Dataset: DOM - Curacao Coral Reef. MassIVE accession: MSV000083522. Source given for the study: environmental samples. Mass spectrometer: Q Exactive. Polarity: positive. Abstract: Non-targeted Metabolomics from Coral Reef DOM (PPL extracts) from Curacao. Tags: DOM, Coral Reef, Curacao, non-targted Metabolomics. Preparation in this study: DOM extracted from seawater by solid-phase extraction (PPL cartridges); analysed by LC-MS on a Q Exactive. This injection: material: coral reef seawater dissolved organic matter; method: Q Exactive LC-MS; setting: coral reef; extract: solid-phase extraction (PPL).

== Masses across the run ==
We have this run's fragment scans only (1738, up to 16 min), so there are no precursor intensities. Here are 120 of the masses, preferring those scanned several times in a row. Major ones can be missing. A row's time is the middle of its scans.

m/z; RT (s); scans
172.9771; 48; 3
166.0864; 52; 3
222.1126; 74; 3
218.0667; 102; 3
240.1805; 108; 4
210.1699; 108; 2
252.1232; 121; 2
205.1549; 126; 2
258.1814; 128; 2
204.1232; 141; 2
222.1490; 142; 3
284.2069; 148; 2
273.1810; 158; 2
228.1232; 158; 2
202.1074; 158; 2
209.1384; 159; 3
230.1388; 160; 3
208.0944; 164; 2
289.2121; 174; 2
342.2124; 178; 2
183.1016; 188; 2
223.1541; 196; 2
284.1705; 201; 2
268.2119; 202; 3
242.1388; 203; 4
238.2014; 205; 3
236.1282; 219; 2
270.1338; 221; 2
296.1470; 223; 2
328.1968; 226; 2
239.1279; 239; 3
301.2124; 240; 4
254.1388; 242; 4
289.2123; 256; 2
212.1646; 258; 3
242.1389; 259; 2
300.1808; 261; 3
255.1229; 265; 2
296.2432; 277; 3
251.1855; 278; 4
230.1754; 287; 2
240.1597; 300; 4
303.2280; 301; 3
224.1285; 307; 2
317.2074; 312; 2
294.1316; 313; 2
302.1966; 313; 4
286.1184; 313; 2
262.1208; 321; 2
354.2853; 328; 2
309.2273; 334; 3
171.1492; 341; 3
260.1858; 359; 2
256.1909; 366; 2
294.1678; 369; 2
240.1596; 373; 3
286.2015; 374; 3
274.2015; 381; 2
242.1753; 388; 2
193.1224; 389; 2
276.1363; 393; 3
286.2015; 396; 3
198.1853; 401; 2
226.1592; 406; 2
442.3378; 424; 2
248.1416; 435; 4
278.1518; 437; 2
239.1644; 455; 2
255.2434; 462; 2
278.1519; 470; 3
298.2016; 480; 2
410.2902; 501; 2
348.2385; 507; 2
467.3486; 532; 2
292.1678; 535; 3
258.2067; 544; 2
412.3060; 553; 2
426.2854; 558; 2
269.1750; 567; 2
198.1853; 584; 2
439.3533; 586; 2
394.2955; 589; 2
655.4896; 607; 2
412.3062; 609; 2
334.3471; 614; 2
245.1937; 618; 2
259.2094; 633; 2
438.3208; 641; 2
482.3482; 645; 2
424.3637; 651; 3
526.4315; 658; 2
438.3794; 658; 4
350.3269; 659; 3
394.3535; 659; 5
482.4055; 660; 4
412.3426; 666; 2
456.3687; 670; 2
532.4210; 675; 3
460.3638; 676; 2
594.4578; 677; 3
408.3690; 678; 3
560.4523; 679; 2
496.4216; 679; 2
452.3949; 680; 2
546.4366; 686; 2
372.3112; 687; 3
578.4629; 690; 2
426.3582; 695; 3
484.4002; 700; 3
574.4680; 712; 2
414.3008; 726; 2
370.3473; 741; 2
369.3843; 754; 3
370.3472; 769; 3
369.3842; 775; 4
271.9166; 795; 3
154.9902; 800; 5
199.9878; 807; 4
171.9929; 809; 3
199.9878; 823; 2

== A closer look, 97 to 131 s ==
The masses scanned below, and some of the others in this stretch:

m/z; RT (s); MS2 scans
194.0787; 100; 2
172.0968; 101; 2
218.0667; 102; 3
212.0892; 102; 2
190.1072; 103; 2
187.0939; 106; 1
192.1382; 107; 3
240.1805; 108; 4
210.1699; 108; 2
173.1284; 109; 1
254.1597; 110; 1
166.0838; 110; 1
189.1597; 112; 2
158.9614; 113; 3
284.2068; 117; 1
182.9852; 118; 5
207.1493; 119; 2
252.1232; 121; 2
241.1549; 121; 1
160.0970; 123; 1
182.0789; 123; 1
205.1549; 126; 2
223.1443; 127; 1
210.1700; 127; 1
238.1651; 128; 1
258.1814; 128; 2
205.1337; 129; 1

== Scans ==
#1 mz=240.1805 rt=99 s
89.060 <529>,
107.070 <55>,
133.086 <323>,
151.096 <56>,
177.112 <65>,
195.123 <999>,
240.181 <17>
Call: [M+NH4]+ of C10H22O5, probably 3,6,9,12-Tetraoxatetradecan-1-ol, CCOCCOCCOCCOCCO. Class: Organooxygen compounds.
Ranked candidates for C10H22O5 [M+NH4]+: 0.73 3,6,9,12-Tetraoxatetradecan-1-ol, CCOCCOCCOCCOCCO; 0.27 something else
Fragment ions: m/z 240.181 precursor; m/z 195.123 C8H19O5+; m/z 177.112 C8H17O4+; m/z 151.096 C6H15O4+ (*OCCOCCOCCO); m/z 107.070 C4H11O3+ (*OCCOCCO); m/z 89.060 C4H9O2+

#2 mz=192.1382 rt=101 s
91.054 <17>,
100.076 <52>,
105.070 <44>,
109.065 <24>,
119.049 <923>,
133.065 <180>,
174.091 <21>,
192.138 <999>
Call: DEET, C12H17NO, [M+H]+, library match (level 2). SMILES CCN(CC)C(=O)c1cccc(C)c1. Class: Benzene and substituted derivatives.
Fragment ions: m/z 192.138 precursor; m/z 133.065 C9H9O+; m/z 119.049 C8H7O+ (*C(=O)c1cccc(C)c1); m/z 109.065 C7H9O+; m/z 105.070 C8H9+; m/z 100.076 C5H10NO+ (*C(=O)N(CC)CC); m/z 91.054 C7H7+ (*c1cccc(C)c1)

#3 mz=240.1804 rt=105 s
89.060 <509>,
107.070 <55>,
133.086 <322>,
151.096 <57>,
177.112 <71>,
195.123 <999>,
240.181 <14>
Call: [M+NH4]+ of C10H22O5, probably 3,6,9,12-Tetraoxatetradecan-1-ol, CCOCCOCCOCCOCCO. Class: Organooxygen compounds.
Ranked candidates for C10H22O5 [M+NH4]+: 0.73 3,6,9,12-Tetraoxatetradecan-1-ol, CCOCCOCCOCCOCCO; 0.27 something else
Fragment ions: m/z 240.181 precursor; m/z 195.123 C8H19O5+; m/z 177.112 C8H17O4+; m/z 151.096 C6H15O4+ (*OCCOCCOCCO); m/z 107.070 C4H11O3+ (*OCCOCCO); m/z 89.060 C4H9O2+

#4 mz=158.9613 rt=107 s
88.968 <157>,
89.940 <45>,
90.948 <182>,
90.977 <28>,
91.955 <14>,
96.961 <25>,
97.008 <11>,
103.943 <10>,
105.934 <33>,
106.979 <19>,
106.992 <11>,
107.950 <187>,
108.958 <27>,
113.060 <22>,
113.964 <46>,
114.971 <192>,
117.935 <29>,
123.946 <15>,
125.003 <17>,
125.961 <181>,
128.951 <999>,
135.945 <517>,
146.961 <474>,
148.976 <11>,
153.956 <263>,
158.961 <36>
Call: Reads as inorganic or metal-containing ion.

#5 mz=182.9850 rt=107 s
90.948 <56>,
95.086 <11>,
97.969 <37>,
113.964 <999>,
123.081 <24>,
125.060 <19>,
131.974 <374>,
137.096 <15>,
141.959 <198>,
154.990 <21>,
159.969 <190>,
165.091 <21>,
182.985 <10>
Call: Reads as inorganic or metal-containing ion.

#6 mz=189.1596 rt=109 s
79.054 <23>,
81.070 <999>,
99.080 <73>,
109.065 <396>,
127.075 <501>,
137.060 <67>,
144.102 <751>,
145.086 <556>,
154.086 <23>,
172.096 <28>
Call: Ion formula probably C9H21N2O2+.
Fragment ions: m/z 144.102 C7H14NO2+; m/z 99.080 C6H11O+; m/z 81.070 C6H9+

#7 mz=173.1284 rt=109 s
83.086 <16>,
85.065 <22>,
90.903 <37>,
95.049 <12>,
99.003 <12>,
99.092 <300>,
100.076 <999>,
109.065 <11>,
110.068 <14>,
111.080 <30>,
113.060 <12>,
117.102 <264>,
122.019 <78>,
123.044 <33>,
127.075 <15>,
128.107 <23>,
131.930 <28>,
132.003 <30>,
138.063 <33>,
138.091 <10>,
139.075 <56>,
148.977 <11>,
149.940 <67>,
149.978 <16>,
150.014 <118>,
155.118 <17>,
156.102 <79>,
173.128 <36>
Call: Ion C8H17N2O2+, likely [M+H]+ of C8H16N2O2; structure open. Class: Carboxylic acids and derivatives.
Ranked candidates for C8H16N2O2 [M+H]+: 0.52 N-[2-(propanoylamino)ethyl]propanamide, CCC(=O)NCCNC(=O)CC; 0.48 something else
Fragment ions: m/z 173.128 precursor; m/z 156.102 C8H14NO2+; m/z 117.102 C5H13N2O+; m/z 100.076 C5H10NO+; m/z 99.092 C5H11N2+

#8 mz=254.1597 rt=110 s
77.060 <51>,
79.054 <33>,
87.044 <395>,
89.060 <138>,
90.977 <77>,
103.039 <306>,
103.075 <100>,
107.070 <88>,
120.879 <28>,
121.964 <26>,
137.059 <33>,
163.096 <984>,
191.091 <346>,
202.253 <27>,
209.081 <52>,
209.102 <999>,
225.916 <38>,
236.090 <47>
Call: Ion C10H24NO6+, likely [M+NH4]+ of C10H20O6; structure open.
Ranked candidates for C10H20O6 [M+NH4]+: 0.23 ethyl 2-[2-[2-(2-hydroxyethoxy)ethoxy]ethoxy]acetate, CCOC(=O)COCCOCCOCCO; 0.77 something else
Fragment ions: m/z 209.102 C8H17O6+; m/z 191.091 C8H15O5+; m/z 163.096 C7H15O4+; m/z 107.070 C4H11O3+; m/z 103.075 C5H11O2+; m/z 103.039 C4H7O3+; m/z 89.060 C4H9O2+; m/z 87.044 C4H7O2+; m/z 77.060 C3H9O2+

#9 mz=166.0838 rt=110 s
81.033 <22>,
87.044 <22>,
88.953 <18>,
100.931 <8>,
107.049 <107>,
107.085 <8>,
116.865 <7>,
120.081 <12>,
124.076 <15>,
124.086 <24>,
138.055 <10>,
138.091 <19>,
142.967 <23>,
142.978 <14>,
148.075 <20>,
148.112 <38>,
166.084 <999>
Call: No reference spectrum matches. No formula scored well. Fragments with one fitting formula: 124.086 C6H10N3+, 124.076 C7H10NO+, 87.044 C4H7O2+.

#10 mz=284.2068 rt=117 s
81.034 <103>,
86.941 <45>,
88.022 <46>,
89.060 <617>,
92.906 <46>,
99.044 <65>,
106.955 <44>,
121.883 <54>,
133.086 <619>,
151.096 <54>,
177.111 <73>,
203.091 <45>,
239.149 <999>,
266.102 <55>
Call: [M+NH4]+ of C12H26O6; best candidate, uncertain: 3,6,9,12,15-Pentaoxaheptadecan-1-ol, CCOCCOCCOCCOCCOCCO. Class: Organooxygen compounds.
Ranked candidates for C12H26O6 [M+NH4]+: 0.53 3,6,9,12,15-Pentaoxaheptadecan-1-ol, CCOCCOCCOCCOCCOCCO; 0.47 something else
Fragment ions: m/z 239.149 C10H23O6+; m/z 151.096 C6H15O4+; m/z 133.086 C6H13O3+; m/z 99.044 C5H7O2+; m/z 89.060 C4H9O2+; m/z 81.034 C5H5O+

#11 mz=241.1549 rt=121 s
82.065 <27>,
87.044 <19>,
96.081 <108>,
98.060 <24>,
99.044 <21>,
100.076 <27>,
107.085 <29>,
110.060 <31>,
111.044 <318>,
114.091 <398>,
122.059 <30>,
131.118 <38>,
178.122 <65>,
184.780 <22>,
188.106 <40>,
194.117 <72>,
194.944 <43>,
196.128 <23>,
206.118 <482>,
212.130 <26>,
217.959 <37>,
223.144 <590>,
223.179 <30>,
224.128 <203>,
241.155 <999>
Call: The ion is C12H21N2O3+.
Fragment ions: m/z 241.155 precursor; m/z 224.128 C12H18NO3+; m/z 223.144 C12H19N2O2+; m/z 206.118 C12H16NO2+; m/z 194.117 C11H16NO2+; m/z 188.106 C12H14NO+; m/z 178.122 C11H16NO+; m/z 131.118 C6H15N2O+; m/z 122.059 C7H8NO+; m/z 114.091 C6H12NO+; m/z 111.044 C6H7O2+; m/z 110.060 C6H8NO+; m/z 107.085 C8H11+; m/z 100.076 C5H10NO+; m/z 98.060 C5H8NO+; m/z 96.081 C6H10N+; m/z 82.065 C5H8N+

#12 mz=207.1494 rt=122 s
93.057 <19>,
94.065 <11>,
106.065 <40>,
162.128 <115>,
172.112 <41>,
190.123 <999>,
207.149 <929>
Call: Ion C12H19N2O+, likely [M+H]+ of C12H18N2O; structure open. Class: Pyridines and derivatives.
Ranked candidates for C12H18N2O [M+H]+: 0.24 7-pyridin-2-ylheptanamide, NC(=O)CCCCCCc1ccccn1; 0.76 something else
Fragment ions: m/z 207.149 precursor; m/z 190.123 C12H16NO+; m/z 172.112 C12H14N+; m/z 162.128 C11H16N+

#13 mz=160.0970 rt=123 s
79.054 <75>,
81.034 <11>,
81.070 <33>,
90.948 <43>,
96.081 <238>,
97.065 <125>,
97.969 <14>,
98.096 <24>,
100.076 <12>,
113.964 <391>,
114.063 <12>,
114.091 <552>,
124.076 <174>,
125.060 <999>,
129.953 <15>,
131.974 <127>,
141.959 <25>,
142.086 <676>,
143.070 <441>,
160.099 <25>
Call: The ion is C7H14NO3+.
Fragment ions: m/z 160.099 precursor; m/z 143.070 C7H11O3+; m/z 142.086 C7H12NO2+; m/z 125.060 C7H9O2+; m/z 124.076 C7H10NO+; m/z 114.091 C6H12NO+; m/z 97.065 C6H9O+; m/z 96.081 C6H10N+; m/z 79.054 C6H7+

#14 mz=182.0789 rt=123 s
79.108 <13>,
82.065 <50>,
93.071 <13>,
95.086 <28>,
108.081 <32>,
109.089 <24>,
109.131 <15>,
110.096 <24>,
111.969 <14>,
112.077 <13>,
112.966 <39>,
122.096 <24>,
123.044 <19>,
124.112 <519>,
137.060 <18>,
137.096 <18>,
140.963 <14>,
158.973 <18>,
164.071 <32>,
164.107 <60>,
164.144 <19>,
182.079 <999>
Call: The ion is C7H13NNaO3+. Another ion of the same compound would help confirm this.

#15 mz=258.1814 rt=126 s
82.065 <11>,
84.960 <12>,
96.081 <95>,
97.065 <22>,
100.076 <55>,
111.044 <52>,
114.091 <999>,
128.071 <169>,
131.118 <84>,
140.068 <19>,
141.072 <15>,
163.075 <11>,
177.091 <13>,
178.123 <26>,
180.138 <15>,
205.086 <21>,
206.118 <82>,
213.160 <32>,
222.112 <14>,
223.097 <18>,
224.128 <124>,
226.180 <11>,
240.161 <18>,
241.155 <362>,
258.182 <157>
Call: Ion C12H24N3O3+, likely [M+H]+ of C12H23N3O3; structure open. Class: Fatty Acyls.
Ranked candidates for C12H23N3O3 [M+H]+: 0.18 NC(=O)CCCCCNC(=O)CCCCC(N)=O (in silico); 0.82 something else
Fragment ions: m/z 258.182 precursor; m/z 241.155 C12H21N2O3+; m/z 131.118 C6H15N2O+; m/z 128.071 C6H10NO2+; m/z 114.091 C6H12NO+; m/z 111.044 C6H7O2+; m/z 100.076 C5H10NO+; m/z 96.081 C6H10N+

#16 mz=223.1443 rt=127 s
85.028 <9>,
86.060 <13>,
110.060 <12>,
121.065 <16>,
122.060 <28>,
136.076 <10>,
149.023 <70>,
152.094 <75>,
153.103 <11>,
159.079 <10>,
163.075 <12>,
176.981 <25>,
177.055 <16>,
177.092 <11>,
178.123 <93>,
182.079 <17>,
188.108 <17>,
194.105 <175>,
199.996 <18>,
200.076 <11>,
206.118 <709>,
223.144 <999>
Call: Ion formula probably C12H19N2O2+.
Fragment ions: m/z 223.144 precursor; m/z 206.118 C12H16NO2+; m/z 194.105 C10H14N2O2+•; m/z 178.123 C11H16NO+; m/z 152.094 C8H12N2O+•

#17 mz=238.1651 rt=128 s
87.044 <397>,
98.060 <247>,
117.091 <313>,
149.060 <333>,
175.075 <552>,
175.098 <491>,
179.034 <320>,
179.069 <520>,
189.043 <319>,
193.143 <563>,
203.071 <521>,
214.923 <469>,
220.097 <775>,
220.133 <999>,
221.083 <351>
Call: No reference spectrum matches. No formula scored well. Mass differences fit CH3NO to 193.143. Fragments with one fitting formula: 117.091 C6H13O2+.

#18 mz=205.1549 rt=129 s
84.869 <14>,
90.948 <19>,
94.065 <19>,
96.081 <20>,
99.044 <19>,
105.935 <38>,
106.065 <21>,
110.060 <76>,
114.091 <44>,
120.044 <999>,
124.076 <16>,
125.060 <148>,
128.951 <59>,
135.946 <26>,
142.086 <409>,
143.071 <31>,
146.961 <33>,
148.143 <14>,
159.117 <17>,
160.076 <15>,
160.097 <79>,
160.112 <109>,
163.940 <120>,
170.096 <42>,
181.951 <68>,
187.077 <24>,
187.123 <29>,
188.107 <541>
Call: Ion formula probably C9H21N2O3+. Another ion of the same compound would help confirm this. Some main peaks are unassigned, so the spectrum may be mixed.

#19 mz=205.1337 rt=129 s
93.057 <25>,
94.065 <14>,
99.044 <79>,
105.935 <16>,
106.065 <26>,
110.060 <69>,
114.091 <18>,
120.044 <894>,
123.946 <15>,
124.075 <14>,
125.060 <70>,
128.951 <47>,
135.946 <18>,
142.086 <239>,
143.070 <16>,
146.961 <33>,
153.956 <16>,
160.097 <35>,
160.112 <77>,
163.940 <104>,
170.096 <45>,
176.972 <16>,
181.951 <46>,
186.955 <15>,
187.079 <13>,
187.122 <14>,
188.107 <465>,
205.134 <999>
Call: Ion C12H17N2O+, likely [M+H]+ of C12H16N2O; structure open.
Fragment ions: m/z 205.134 precursor; m/z 188.107 C12H14NO+; m/z 170.096 C12H12N+; m/z 160.112 C11H14N+; m/z 120.044 C7H6NO+; m/z 110.060 C6H8NO+

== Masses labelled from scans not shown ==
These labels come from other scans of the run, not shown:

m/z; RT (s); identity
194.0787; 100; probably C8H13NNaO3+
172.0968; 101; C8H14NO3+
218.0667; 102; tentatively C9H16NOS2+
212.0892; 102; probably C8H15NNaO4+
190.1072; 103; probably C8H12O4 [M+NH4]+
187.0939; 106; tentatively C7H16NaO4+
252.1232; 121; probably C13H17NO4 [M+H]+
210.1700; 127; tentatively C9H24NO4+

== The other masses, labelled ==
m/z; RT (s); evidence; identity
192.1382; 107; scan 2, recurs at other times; putatively DEET, C12H17NO [M+H]+ (perhaps background, or a peak's tail)
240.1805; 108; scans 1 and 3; likely 3,6,9,12-Tetraoxatetradecan-1-ol, C10H22O5 [M+NH4]+, usually a lab contaminant
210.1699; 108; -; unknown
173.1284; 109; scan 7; probably C8H16N2O2 [M+H]+
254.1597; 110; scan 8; probably C10H20O6 [M+NH4]+
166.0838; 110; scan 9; unknown
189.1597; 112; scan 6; tentatively C9H21N2O2+
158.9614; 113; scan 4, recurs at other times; probably an inorganic or metal-containing ion (perhaps background, or a peak's tail)
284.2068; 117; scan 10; tentatively 3,6,9,12,15-Pentaoxaheptadecan-1-ol, C12H26O6 [M+NH4]+, usually a lab contaminant
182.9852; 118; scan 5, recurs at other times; probably an inorganic or metal-containing ion (perhaps background, or a peak's tail)
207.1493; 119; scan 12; probably C12H18N2O [M+H]+
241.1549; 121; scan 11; C12H21N2O3+
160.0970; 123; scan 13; C7H14NO3+
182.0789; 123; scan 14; probably C7H13NNaO3+
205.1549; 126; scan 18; tentatively C9H21N2O3+ (the spectrum may be mixed)
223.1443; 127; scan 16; tentatively C12H19N2O2+
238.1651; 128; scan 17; unknown
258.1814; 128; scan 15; probably C12H23N3O3 [M+H]+
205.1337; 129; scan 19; probably C12H16N2O [M+H]+